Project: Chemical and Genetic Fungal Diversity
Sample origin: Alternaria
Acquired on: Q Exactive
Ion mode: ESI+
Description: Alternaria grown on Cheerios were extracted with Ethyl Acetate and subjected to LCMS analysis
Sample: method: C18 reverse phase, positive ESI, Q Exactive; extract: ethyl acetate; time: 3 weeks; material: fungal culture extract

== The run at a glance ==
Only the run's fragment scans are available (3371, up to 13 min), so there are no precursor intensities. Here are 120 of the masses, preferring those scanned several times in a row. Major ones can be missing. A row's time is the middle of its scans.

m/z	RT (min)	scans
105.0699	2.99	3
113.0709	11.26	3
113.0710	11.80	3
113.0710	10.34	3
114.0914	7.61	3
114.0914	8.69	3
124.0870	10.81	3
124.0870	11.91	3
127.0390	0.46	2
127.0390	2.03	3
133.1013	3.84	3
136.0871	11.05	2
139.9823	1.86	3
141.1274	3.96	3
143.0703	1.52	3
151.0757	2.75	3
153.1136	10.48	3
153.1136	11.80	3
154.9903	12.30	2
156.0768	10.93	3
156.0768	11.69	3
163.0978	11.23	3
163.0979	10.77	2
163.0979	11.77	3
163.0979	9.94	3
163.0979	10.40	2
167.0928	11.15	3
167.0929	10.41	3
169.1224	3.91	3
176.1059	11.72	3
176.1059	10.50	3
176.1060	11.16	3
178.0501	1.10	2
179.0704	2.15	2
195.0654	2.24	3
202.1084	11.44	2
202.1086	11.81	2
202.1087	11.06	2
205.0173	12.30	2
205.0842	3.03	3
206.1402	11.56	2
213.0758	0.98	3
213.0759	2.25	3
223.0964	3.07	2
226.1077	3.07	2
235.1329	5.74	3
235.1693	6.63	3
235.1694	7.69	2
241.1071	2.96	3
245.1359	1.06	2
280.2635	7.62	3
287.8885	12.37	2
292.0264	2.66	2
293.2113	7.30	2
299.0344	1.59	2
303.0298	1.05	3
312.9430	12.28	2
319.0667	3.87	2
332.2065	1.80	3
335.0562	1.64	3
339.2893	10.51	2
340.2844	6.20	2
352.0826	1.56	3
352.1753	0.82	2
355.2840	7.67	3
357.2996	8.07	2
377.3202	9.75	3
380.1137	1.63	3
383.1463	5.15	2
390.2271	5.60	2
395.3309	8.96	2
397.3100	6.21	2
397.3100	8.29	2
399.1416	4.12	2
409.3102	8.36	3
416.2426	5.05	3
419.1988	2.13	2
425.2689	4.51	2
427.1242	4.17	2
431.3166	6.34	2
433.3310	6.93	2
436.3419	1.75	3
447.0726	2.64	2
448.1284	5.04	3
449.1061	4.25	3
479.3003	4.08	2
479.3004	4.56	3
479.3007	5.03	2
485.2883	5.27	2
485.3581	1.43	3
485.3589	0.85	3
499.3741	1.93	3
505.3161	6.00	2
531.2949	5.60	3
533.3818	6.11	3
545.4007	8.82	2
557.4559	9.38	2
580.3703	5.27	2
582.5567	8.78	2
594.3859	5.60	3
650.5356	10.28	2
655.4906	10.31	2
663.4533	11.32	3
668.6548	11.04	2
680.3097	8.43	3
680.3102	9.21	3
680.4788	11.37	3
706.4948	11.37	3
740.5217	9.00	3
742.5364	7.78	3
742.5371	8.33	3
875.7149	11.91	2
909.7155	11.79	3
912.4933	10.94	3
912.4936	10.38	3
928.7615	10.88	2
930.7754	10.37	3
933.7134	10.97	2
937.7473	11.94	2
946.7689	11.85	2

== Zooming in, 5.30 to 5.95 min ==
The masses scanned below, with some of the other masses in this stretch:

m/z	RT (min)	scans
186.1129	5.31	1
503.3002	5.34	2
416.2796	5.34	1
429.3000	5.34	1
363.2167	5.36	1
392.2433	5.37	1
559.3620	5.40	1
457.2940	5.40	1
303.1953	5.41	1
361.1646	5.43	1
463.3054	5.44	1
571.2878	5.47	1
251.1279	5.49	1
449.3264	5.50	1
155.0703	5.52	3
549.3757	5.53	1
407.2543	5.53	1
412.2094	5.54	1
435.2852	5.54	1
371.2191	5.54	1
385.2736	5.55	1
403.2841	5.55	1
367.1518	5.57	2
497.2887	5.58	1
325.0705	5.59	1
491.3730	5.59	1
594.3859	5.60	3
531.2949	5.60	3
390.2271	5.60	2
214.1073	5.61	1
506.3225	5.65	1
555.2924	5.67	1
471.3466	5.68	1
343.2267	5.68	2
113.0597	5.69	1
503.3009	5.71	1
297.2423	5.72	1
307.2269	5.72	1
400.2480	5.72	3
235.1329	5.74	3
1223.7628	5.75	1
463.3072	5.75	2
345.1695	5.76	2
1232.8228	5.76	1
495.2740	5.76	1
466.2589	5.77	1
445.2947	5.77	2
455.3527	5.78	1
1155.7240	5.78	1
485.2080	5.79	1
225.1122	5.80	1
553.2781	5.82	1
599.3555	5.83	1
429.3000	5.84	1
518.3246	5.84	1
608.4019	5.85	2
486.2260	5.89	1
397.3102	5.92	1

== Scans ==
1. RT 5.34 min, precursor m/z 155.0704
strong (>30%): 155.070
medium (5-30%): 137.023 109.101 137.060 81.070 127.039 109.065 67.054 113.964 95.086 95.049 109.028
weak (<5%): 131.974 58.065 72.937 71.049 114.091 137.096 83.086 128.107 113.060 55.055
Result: Ion C8H11O3+, likely [M+H]+ of C8H10O3; structure open.
Annotated peaks:
55.055: C4H7+
67.054: C5H7+ (C3H4O3 lost)
71.049: C4H7O+ (C4H4O2 lost)
81.070: C6H9+ (C2H2O3 lost)
83.086: C6H11+ (C2O3 lost)
95.049: C6H7O+ (C2H4O2 lost)
109.028: C6H5O2+ (C2H6O lost)
109.065: C7H9O+ (CH2O2 lost)
113.060: C6H9O2+ (C2H2O lost)
127.039: C6H7O3+ (C2H4 lost)
137.060: C8H9O2+ (H2O lost)
155.070: C8H11O3+ (precursor)

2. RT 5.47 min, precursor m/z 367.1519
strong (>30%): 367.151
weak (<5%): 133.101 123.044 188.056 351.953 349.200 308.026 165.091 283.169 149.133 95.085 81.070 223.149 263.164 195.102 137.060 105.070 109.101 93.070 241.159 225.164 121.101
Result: The ion is C20H24NaO5+. This ion alone may not settle the call.
Annotated peaks:
81.070: C6H9+
93.070: C7H9+
95.085: C7H11+
105.070: C8H9+
109.101: C8H13+
121.101: C9H13+
123.044: C7H7O2+
133.101: C10H13+
137.060: C8H9O2+
149.133: C11H17+
165.091: C10H13O2+
195.102: C11H15O3+
223.149: C17H19+
225.164: C17H21+
241.159: C17H21O+
263.164: C16H23O3+
283.169: C19H23O2+ (CHNaO3 lost)
367.151: C20H24NaO5+ (precursor)

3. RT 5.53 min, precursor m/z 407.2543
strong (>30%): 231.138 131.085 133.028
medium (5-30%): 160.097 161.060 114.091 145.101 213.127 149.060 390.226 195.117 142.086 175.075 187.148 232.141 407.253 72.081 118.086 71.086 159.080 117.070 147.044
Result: [M+NH4]+ of C22H31NO5; best candidate, uncertain: Purpuride D, CC(=O)NC(C(=O)OC1CCC(C)(C)C2C=CC3=C(COC3=O)C12C)C(C)C.
Candidates for C22H31NO5 [M+NH4]+, with the chance of each:
Purpuride D, CC(=O)NC(C(=O)OC1CCC(C)(C)C2C=CC3=C(COC3=O)C12C)C(C)C, p=0.67
none of these, p=0.33
Annotated peaks:
71.086: C5H11+
72.081: C4H10N+
114.091: C6H12NO+
117.070: C9H9+
118.086: C5H12NO2+
131.085: C10H11+
133.028: C8H5O2+
142.086: C7H12NO2+
145.101: C11H13+
147.044: C9H7O2+
149.060: C9H9O2+
159.080: C11H11O+
160.097: C7H14NO3+
161.060: C10H9O2+
175.075: C11H11O2+
187.148: C14H19+
195.117: C15H15+
213.127: C15H17O+
231.138: C15H19O2+
390.226: C22H32NO5+ (NH3 lost)
407.253: C22H35N2O5+ (precursor)

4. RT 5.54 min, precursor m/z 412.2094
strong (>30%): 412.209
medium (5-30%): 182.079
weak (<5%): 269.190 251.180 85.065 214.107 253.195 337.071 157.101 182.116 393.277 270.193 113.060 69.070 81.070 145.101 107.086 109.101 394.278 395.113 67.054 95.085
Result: Comes out with scan 3, and together they fit one molecule, C22H31NO5, as [M+NH4]+ there and [M+Na]+ here. That would make the ion C22H31NNaO5+.
Annotated peaks:
67.054: C5H7+
69.070: C5H9+
81.070: C6H9+
85.065: C5H9O+
95.085: C7H11+
107.086: C8H11+
109.101: C8H13+
113.060: C6H9O2+
145.101: C11H13+
157.101: C12H13+
182.079: C7H13NNaO3+
214.107: C10H16NO4+
251.180: C19H23+
253.195: C19H25+
269.190: C19H25O+
412.209: C22H31NNaO5+ (precursor)

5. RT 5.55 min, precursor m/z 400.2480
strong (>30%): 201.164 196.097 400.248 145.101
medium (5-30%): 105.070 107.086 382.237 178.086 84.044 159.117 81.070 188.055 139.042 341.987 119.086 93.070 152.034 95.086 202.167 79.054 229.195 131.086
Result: Formula C24H33NO4, ion [M+H]+. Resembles Altersetin (CC=CC=CC1C=CC2CC(C)CCC2C1(C)C(O)=C1C(=O)C(C(C)O)N=C1O) but not peak for peak; possibly an isomer. Ambiguous: CC=CC=CC1C=CC2CC(C)CCC2C1(C)C(=O)c1c(O)[nH]c(C(C)O)c1O fits too.
Annotated peaks:
79.054: C6H7+
81.070: C6H9+
84.044: C4H6NO+
93.070: C7H9+
95.086: C7H11+
105.070: C8H9+
107.086: C8H11+
119.086: C9H11+
131.086: C10H11+
145.101: C11H13+
152.034: C7H6NO3+
159.117: C12H15+
178.086: C10H12NO2+
196.097: C10H14NO3+
201.164: C15H21+
382.237: C24H32NO3+ (H2O lost)
400.248: C24H34NO4+ (precursor)

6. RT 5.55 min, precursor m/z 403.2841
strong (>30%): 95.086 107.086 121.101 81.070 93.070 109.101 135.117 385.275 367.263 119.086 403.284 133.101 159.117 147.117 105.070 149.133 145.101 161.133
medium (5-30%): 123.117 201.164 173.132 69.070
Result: [M+H]+ of C25H38O4; best candidate, uncertain: terpestacin, CC1=CCC2(C)C(=O)C(O)=C(C(C)CO)C2CC=C(C)C(O)CCC(C)=CCC1.
Candidates for C25H38O4 [M+H]+, with the chance of each:
terpestacin, CC1=CCC2(C)C(=O)C(O)=C(C(C)CO)C2CC=C(C)C(O)CCC(C)=CCC1, p=0.51
none of these, p=0.49
Annotated peaks:
69.070: C5H9+
81.070: C6H9+
93.070: C7H9+
95.086: C7H11+
105.070: C8H9+
107.086: C8H11+
109.101: C8H13+
119.086: C9H11+
121.101: C9H13+
123.117: C9H15+
133.101: C10H13+
135.117: C10H15+
145.101: C11H13+
147.117: C11H15+
149.133: C11H17+
159.117: C12H15+
161.133: C12H17+
173.132: C13H17+
201.164: C15H21+
367.263: C25H35O2+ (2 H2O lost)
385.275: C25H37O3+ (H2O lost)
403.284: C25H39O4+ (precursor)

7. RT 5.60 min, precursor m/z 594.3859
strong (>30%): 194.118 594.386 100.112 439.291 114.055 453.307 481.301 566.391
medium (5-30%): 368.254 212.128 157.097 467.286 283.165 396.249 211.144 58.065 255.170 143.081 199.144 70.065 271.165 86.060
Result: Ion C30H52N5O7+, likely [M+H]+ of C30H51N5O7; structure open. Class: Peptidomimetics.
Candidates for C30H51N5O7 [M+H]+, with the chance of each:
Destruxin B, CCC(C)C1N=C(O)C2CCCN2C(=O)C(CC(C)C)OC(=O)CCN=C(O)C(C)N(C)C(=O)C(C(C)C)N(C)C1=O, p=0.10
Bursaphelocide-B, CCC(C)C1N=C(O)C2CCCN2C(=O)C(C(C)CC)OC(=O)CCN=C(O)C(C)N(C)C(=O)C(C(C)C)N(C)C1=O, p=0.05
none of these, p=0.85
Annotated peaks:
58.065: C3H8N+
70.065: C4H8N+
86.060: C4H8NO+
100.112: C6H14N+
114.055: C5H8NO2+
143.081: C6H11N2O2+
157.097: C7H13N2O2+
194.118: C11H16NO2+
199.144: C10H19N2O2+
211.144: C11H19N2O2+
212.128: C11H18NO3+
255.170: C13H23N2O3+
271.165: C13H23N2O4+
283.165: C14H23N2O4+
368.254: C19H34N3O4+
396.249: C20H34N3O5+
439.291: C22H39N4O5+
453.307: C23H41N4O5+
467.286: C23H39N4O6+
481.301: C24H41N4O6+
566.391: C29H52N5O6+ (CO lost)
594.386: C30H52N5O7+ (precursor)

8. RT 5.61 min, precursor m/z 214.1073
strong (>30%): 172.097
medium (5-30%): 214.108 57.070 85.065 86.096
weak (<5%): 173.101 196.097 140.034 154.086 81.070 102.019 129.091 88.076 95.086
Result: The ion is C10H16NO4+. Possibly formed in the source.
Annotated peaks:
57.070: C4H9+
85.065: C5H9O+
86.096: C5H12N+
172.097: C8H14NO3+ (C2H2O lost)
214.108: C10H16NO4+ (precursor)

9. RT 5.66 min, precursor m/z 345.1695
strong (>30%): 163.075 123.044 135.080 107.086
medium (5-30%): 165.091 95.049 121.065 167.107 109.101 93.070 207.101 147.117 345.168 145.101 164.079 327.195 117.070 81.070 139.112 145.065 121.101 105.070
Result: The ion is C20H25O5+.
Annotated peaks:
81.070: C6H9+
93.070: C7H9+
95.049: C6H7O+
105.070: C8H9+
107.086: C8H11+
109.101: C8H13+
117.070: C9H9+
121.065: C8H9O+
121.101: C9H13+
123.044: C7H7O2+
135.080: C9H11O+
139.112: C9H15O+
145.065: C10H9O+
145.101: C11H13+
147.117: C11H15+
163.075: C10H11O2+
165.091: C10H13O2+
167.107: C10H15O2+
207.101: C12H15O3+
345.168: C20H25O5+ (precursor)

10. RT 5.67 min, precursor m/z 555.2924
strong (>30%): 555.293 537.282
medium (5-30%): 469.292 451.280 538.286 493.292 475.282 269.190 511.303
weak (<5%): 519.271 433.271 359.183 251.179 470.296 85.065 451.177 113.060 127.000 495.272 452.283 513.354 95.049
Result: Ion C30H44NaO8+, likely [M+Na]+ of C30H44O8; structure open.
Annotated peaks:
85.065: C5H9O+
113.060: C6H9O2+
127.000: C3H4NaO4+
251.179: C19H23+
269.190: C19H25O+
359.183: C19H28NaO5+
433.271: C27H38NaO3+
469.292: C27H42NaO5+ (C3H2O3 lost)
475.282: C29H40NaO4+ (CH4O4 lost)
493.292: C29H42NaO5+ (CH2O3 lost)
495.272: C28H40NaO6+ (C2H4O2 lost)
511.303: C29H44NaO6+ (CO2 lost)
537.282: C30H42NaO7+ (H2O lost)
555.293: C30H44NaO8+ (precursor)

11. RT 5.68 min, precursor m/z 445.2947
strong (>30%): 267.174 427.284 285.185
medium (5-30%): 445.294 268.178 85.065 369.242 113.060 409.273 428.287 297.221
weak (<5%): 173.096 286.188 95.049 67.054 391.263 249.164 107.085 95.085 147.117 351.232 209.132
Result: The ion is C27H41O5+.
Annotated peaks:
85.065: C5H9O+
113.060: C6H9O2+
173.096: C12H13O+
267.174: C19H23O+
285.185: C19H25O2+
297.221: C21H29O+
369.242: C24H33O3+ (C3H8O2 lost)
409.273: C27H37O3+ (2 H2O lost)
427.284: C27H39O4+ (H2O lost)
445.294: C27H41O5+ (precursor)

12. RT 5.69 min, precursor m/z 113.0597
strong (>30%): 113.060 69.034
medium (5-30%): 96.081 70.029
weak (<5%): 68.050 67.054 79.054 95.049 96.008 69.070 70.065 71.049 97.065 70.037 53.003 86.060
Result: The ion is C6H9O2+. Possibly formed in the source.
Annotated peaks:
67.054: C5H7+ (CH2O2 lost)
69.034: C4H5O+ (C2H4O lost)
69.070: C5H9+ (CO2 lost)
71.049: C4H7O+ (C2H2O lost)
95.049: C6H7O+ (H2O lost)
113.060: C6H9O2+ (precursor)

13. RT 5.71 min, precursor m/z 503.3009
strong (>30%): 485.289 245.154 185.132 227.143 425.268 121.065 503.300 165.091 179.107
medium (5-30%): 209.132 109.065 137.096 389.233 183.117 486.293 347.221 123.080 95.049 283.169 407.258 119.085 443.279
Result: The ion is C29H43O7+.
Annotated peaks:
95.049: C6H7O+
109.065: C7H9O+
119.085: C9H11+
121.065: C8H9O+
123.080: C8H11O+
137.096: C9H13O+
165.091: C10H13O2+
179.107: C11H15O2+
183.117: C14H15+
185.132: C14H17+
209.132: C16H17+
227.143: C16H19O+
245.154: C16H21O2+
283.169: C19H23O2+
347.221: C21H31O4+
389.233: C23H33O5+
407.258: C27H35O3+
425.268: C27H37O4+ (C2H6O3 lost)
443.279: C27H39O5+ (C2H4O2 lost)
485.289: C29H41O6+ (H2O lost)
503.300: C29H43O7+ (precursor)

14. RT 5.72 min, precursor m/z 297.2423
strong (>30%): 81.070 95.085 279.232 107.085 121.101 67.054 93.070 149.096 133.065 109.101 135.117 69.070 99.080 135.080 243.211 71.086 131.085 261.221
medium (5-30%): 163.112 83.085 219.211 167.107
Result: The ion is C18H33O3+.
Annotated peaks:
67.054: C5H7+
69.070: C5H9+
71.086: C5H11+
81.070: C6H9+
83.085: C6H11+
93.070: C7H9+
95.085: C7H11+
99.080: C6H11O+
107.085: C8H11+
109.101: C8H13+
121.101: C9H13+
131.085: C10H11+
133.065: C9H9O+
135.080: C9H11O+
135.117: C10H15+
149.096: C10H13O+
163.112: C11H15O+
167.107: C10H15O2+
219.211: C16H27+ (C2H6O3 lost)
243.211: C18H27+ (3 H2O lost)
261.221: C18H29O+ (2 H2O lost)
279.232: C18H31O2+ (H2O lost)

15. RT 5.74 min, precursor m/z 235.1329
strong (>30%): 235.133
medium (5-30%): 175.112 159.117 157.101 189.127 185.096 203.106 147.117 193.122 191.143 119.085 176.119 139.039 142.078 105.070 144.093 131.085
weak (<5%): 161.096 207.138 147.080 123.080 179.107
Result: The ion is C14H19O3+. Class: Pyrans.
Annotated peaks:
105.070: C8H9+
119.085: C9H11+
123.080: C8H11O+
131.085: C10H11+
139.039: C7H7O3+ (C7H12 lost)
142.078: C11H10+•
144.093: C11H12+•
147.080: C10H11O+ (C4H8O2 lost)
147.117: C11H15+ (C3H4O3 lost)
157.101: C12H13+ (C2H6O3 lost)
159.117: C12H15+ (C2H4O3 lost)
161.096: C11H13O+ (C3H6O2 lost)
175.112: C12H15O+ (C2H4O2 lost)
176.119: C12H16O+•
179.107: C11H15O2+ (C3H4O lost)
185.096: C13H13O+
189.127: C13H17O+ (CH2O2 lost)
191.143: C13H19O+ (CO2 lost)
193.122: C12H17O2+ (C2H2O lost)
203.106: C13H15O2+ (CH4O lost)
207.138: C13H19O2+ (CO lost)
235.133: C14H19O3+ (precursor)

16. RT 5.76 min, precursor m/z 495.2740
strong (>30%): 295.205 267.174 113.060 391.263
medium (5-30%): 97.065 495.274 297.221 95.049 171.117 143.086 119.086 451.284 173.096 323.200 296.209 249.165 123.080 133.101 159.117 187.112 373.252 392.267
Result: Ion formula probably C30H39O6+. This ion alone may not settle the call.
Annotated peaks:
95.049: C6H7O+
97.065: C6H9O+
113.060: C6H9O2+
119.086: C9H11+
123.080: C8H11O+
133.101: C10H13+
143.086: C11H11+
159.117: C12H15+
171.117: C13H15+
173.096: C12H13O+
187.112: C13H15O+
249.165: C19H21+
267.174: C19H23O+
295.205: C21H27O+
297.221: C21H29O+
323.200: C22H27O2+
373.252: C27H33O+
391.263: C27H35O2+
451.284: C29H39O4+ (CO2 lost)
495.274: C30H39O6+ (precursor)

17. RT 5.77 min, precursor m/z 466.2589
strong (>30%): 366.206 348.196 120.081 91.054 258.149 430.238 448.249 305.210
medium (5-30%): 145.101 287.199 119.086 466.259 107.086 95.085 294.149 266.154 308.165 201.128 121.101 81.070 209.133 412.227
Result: The ion is C28H36NO5+.
Annotated peaks:
81.070: C6H9+
91.054: C7H7+
95.085: C7H11+
107.086: C8H11+
119.086: C9H11+
120.081: C8H10N+
121.101: C9H13+
145.101: C11H13+
201.128: C14H17O+
209.133: C16H17+
258.149: C16H20NO2+
266.154: C18H20NO+
294.149: C19H20NO2+
305.210: C19H29O3+
308.165: C20H22NO2+
348.196: C23H26NO2+
366.206: C23H28NO3+
412.227: C28H30NO2+ (3 H2O lost)
430.238: C28H32NO3+ (2 H2O lost)
448.249: C28H34NO4+ (H2O lost)
466.259: C28H36NO5+ (precursor)

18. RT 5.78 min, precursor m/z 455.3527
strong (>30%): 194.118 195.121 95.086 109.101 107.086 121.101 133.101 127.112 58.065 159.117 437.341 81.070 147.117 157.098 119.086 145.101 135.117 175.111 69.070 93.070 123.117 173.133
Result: Low-mass fragments fit 173.133 C13H17+, 159.117 C12H15+, 147.117 C11H15+, 145.101 C11H13+, 135.117 C10H15+, 133.101 C10H13+, 127.112 C8H15O+, 123.117 C9H15+, 121.101 C9H13+, 119.086 C9H11+, 109.101 C8H13+, 107.086 C8H11+, 95.086 C7H11+, 93.070 C7H9+, 81.070 C6H9+, 69.070 C5H9+, 58.065 C3H8N+. No confident formula. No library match.

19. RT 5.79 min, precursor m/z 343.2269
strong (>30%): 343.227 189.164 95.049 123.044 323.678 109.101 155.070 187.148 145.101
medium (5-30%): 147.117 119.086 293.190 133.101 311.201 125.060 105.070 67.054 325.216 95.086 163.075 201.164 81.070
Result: The ion is C22H31O3+. Class: Prenol lipids.
Annotated peaks:
67.054: C5H7+
81.070: C6H9+
95.049: C6H7O+
95.086: C7H11+
105.070: C8H9+
109.101: C8H13+
119.086: C9H11+
123.044: C7H7O2+
125.060: C7H9O2+
133.101: C10H13+
145.101: C11H13+
147.117: C11H15+
155.070: C8H11O3+
163.075: C10H11O2+
187.148: C14H19+
189.164: C14H21+
201.164: C15H21+
293.190: C21H25O+
311.201: C21H27O2+ (CH4O lost)
325.216: C22H29O2+ (H2O lost)
343.227: C22H31O3+ (precursor)

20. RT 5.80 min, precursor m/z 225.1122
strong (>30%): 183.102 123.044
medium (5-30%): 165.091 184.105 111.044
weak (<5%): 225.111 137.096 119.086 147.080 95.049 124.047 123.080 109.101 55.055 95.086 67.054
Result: Ion C12H17O4+, likely [M+H]+ of C12H16O4; structure open.
Annotated peaks:
111.044: C6H7O2+
123.044: C7H7O2+
165.091: C10H13O2+ (C2H4O2 lost)
183.102: C10H15O3+ (C2H2O lost)
225.111: C12H17O4+ (precursor)

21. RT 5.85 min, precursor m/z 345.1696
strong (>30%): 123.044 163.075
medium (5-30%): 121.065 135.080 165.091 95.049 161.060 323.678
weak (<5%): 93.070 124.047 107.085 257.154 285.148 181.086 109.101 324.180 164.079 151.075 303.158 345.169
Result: The ion is C20H25O5+.
Annotated peaks:
93.070: C7H9+
95.049: C6H7O+
107.085: C8H11+
121.065: C8H9O+
123.044: C7H7O2+
135.080: C9H11O+
161.060: C10H9O2+
163.075: C10H11O2+
165.091: C10H13O2+
257.154: C17H21O2+ (C3H4O3 lost)
285.148: C18H21O3+ (C2H4O2 lost)
345.169: C20H25O5+ (precursor)

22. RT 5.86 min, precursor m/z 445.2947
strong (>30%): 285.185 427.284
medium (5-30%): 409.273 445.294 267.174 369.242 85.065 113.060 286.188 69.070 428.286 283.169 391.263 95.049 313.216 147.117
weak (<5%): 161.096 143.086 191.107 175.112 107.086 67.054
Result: The ion is C27H41O5+. Class: Steroids and steroid derivatives.
Annotated peaks:
67.054: C5H7+
69.070: C5H9+
85.065: C5H9O+
95.049: C6H7O+
107.086: C8H11+
113.060: C6H9O2+
143.086: C11H11+
147.117: C11H15+
161.096: C11H13O+
175.112: C12H15O+
191.107: C12H15O2+
267.174: C19H23O+
283.169: C19H23O2+
285.185: C19H25O2+
313.216: C21H29O2+
369.242: C24H33O3+ (C3H8O2 lost)
391.263: C27H35O2+ (3 H2O lost)
409.273: C27H37O3+ (2 H2O lost)
427.284: C27H39O4+ (H2O lost)
445.294: C27H41O5+ (precursor)

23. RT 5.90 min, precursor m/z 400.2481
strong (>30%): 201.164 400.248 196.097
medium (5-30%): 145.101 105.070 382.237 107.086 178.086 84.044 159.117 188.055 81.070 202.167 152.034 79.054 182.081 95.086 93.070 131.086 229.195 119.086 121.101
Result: [M+H]+ of Altersetin (C24H33NO4); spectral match. CC=CC=CC1C=CC2CC(C)CCC2C1(C)C(O)=C1C(=O)C(C(C)O)N=C1O Ambiguous: CC=CC=CC1C=CC2CC(C)CCC2C1(C)C(=O)c1c(O)[nH]c(C(C)O)c1O fits too. Class: Organoheterocyclic compounds / Pyrrolines.
Annotated peaks:
79.054: C6H7+
81.070: C6H9+
84.044: C4H6NO+
93.070: C7H9+
95.086: C7H11+
105.070: C8H9+
107.086: C8H11+
119.086: C9H11+
121.101: C9H13+
131.086: C10H11+
145.101: C11H13+
152.034: C7H6NO3+
159.117: C12H15+
178.086: C10H12NO2+
182.081: C9H12NO3+
196.097: C10H14NO3+
201.164: C15H21+
382.237: C24H32NO3+ (H2O lost)
400.248: C24H34NO4+ (precursor)

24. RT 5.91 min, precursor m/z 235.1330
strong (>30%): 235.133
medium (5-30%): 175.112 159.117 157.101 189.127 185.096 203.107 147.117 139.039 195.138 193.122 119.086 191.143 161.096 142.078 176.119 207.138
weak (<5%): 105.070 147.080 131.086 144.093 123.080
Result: The ion is C14H19O3+. Class: Pyrans.
Annotated peaks:
105.070: C8H9+
119.086: C9H11+
123.080: C8H11O+
131.086: C10H11+
139.039: C7H7O3+ (C7H12 lost)
142.078: C11H10+•
144.093: C11H12+•
147.080: C10H11O+ (C4H8O2 lost)
147.117: C11H15+ (C3H4O3 lost)
157.101: C12H13+ (C2H6O3 lost)
159.117: C12H15+ (C2H4O3 lost)
161.096: C11H13O+ (C3H6O2 lost)
175.112: C12H15O+ (C2H4O2 lost)
176.119: C12H16O+•
185.096: C13H13O+
189.127: C13H17O+ (CH2O2 lost)
191.143: C13H19O+ (CO2 lost)
193.122: C12H17O2+ (C2H2O lost)
203.107: C13H15O2+ (CH4O lost)
207.138: C13H19O2+ (CO lost)
235.133: C14H19O3+ (precursor)

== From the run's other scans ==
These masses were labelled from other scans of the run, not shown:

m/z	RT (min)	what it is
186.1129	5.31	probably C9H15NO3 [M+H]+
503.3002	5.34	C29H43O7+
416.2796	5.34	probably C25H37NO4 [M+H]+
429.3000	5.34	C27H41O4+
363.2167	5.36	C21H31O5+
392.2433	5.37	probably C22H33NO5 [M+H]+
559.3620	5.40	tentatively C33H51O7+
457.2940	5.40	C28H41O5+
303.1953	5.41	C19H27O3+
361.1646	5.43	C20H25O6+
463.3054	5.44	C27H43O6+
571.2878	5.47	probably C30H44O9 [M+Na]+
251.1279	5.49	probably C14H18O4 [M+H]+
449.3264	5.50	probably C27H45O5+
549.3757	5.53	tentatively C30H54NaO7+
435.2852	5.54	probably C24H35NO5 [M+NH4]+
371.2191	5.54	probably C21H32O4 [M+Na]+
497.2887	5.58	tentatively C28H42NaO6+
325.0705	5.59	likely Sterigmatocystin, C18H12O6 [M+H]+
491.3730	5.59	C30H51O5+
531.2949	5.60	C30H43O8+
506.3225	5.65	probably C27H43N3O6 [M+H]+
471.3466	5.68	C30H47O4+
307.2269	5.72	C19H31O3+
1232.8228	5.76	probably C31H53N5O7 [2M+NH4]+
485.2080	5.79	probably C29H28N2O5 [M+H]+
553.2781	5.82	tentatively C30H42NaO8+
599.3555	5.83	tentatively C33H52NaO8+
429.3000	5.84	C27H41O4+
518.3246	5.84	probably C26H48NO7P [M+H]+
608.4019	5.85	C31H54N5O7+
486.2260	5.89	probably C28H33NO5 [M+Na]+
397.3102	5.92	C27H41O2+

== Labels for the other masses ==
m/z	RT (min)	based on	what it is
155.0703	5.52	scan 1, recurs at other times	probably C8H10O3 [M+H]+ (perhaps background, or a peak's tail)
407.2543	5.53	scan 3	tentatively Purpuride D, C22H31NO5 [M+NH4]+
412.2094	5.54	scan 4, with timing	probably [M+Na]+ of the molecule that gives 407.2543 (tentatively Purpuride D)
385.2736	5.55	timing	probably [M+H-H2O]+ of the molecule that gives 403.2841 (tentatively terpestacin)
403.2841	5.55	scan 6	tentatively terpestacin, C25H38O4 [M+H]+
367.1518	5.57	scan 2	probably C20H24NaO5+
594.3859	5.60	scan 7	probably C30H51N5O7 [M+H]+
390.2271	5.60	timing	probably [M+H]+ of the molecule that gives 407.2543 (tentatively Purpuride D)
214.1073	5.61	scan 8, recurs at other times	C10H16NO4+ (perhaps background, or a peak's tail)
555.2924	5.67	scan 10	probably C30H44O8 [M+Na]+
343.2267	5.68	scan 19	C22H31O3+
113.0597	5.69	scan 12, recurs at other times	C6H9O2+ (perhaps background, or a peak's tail)
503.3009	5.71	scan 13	C29H43O7+
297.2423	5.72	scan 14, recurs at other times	C18H33O3+ (perhaps background, or a peak's tail)
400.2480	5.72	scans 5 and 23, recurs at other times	putatively Altersetin or an isomer, C24H33NO4 [M+H]+ (perhaps background, or a peak's tail)
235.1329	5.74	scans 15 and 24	C14H19O3+
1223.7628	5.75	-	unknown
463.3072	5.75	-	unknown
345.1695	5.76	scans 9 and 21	C20H25O5+
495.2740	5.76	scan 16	tentatively C30H39O6+
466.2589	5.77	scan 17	C28H36NO5+
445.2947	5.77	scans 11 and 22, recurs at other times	C27H41O5+ (perhaps background, or a peak's tail)
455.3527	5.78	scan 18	unknown
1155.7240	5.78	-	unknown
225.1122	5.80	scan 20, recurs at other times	probably C12H16O4 [M+H]+ (perhaps background, or a peak's tail)

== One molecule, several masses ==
- At 5.53 min, 3 masses probably come from one molecule, tentatively Purpuride D (C22H31NO5): 407.2543 [M+NH4]+, 390.2271 [M+H]+ and 412.2094 [M+Na]+.
- At 5.55 min, 2 masses probably come from one molecule, tentatively terpestacin (C25H38O4): 403.2841 [M+H]+ and 385.2736 [M+H-H2O]+.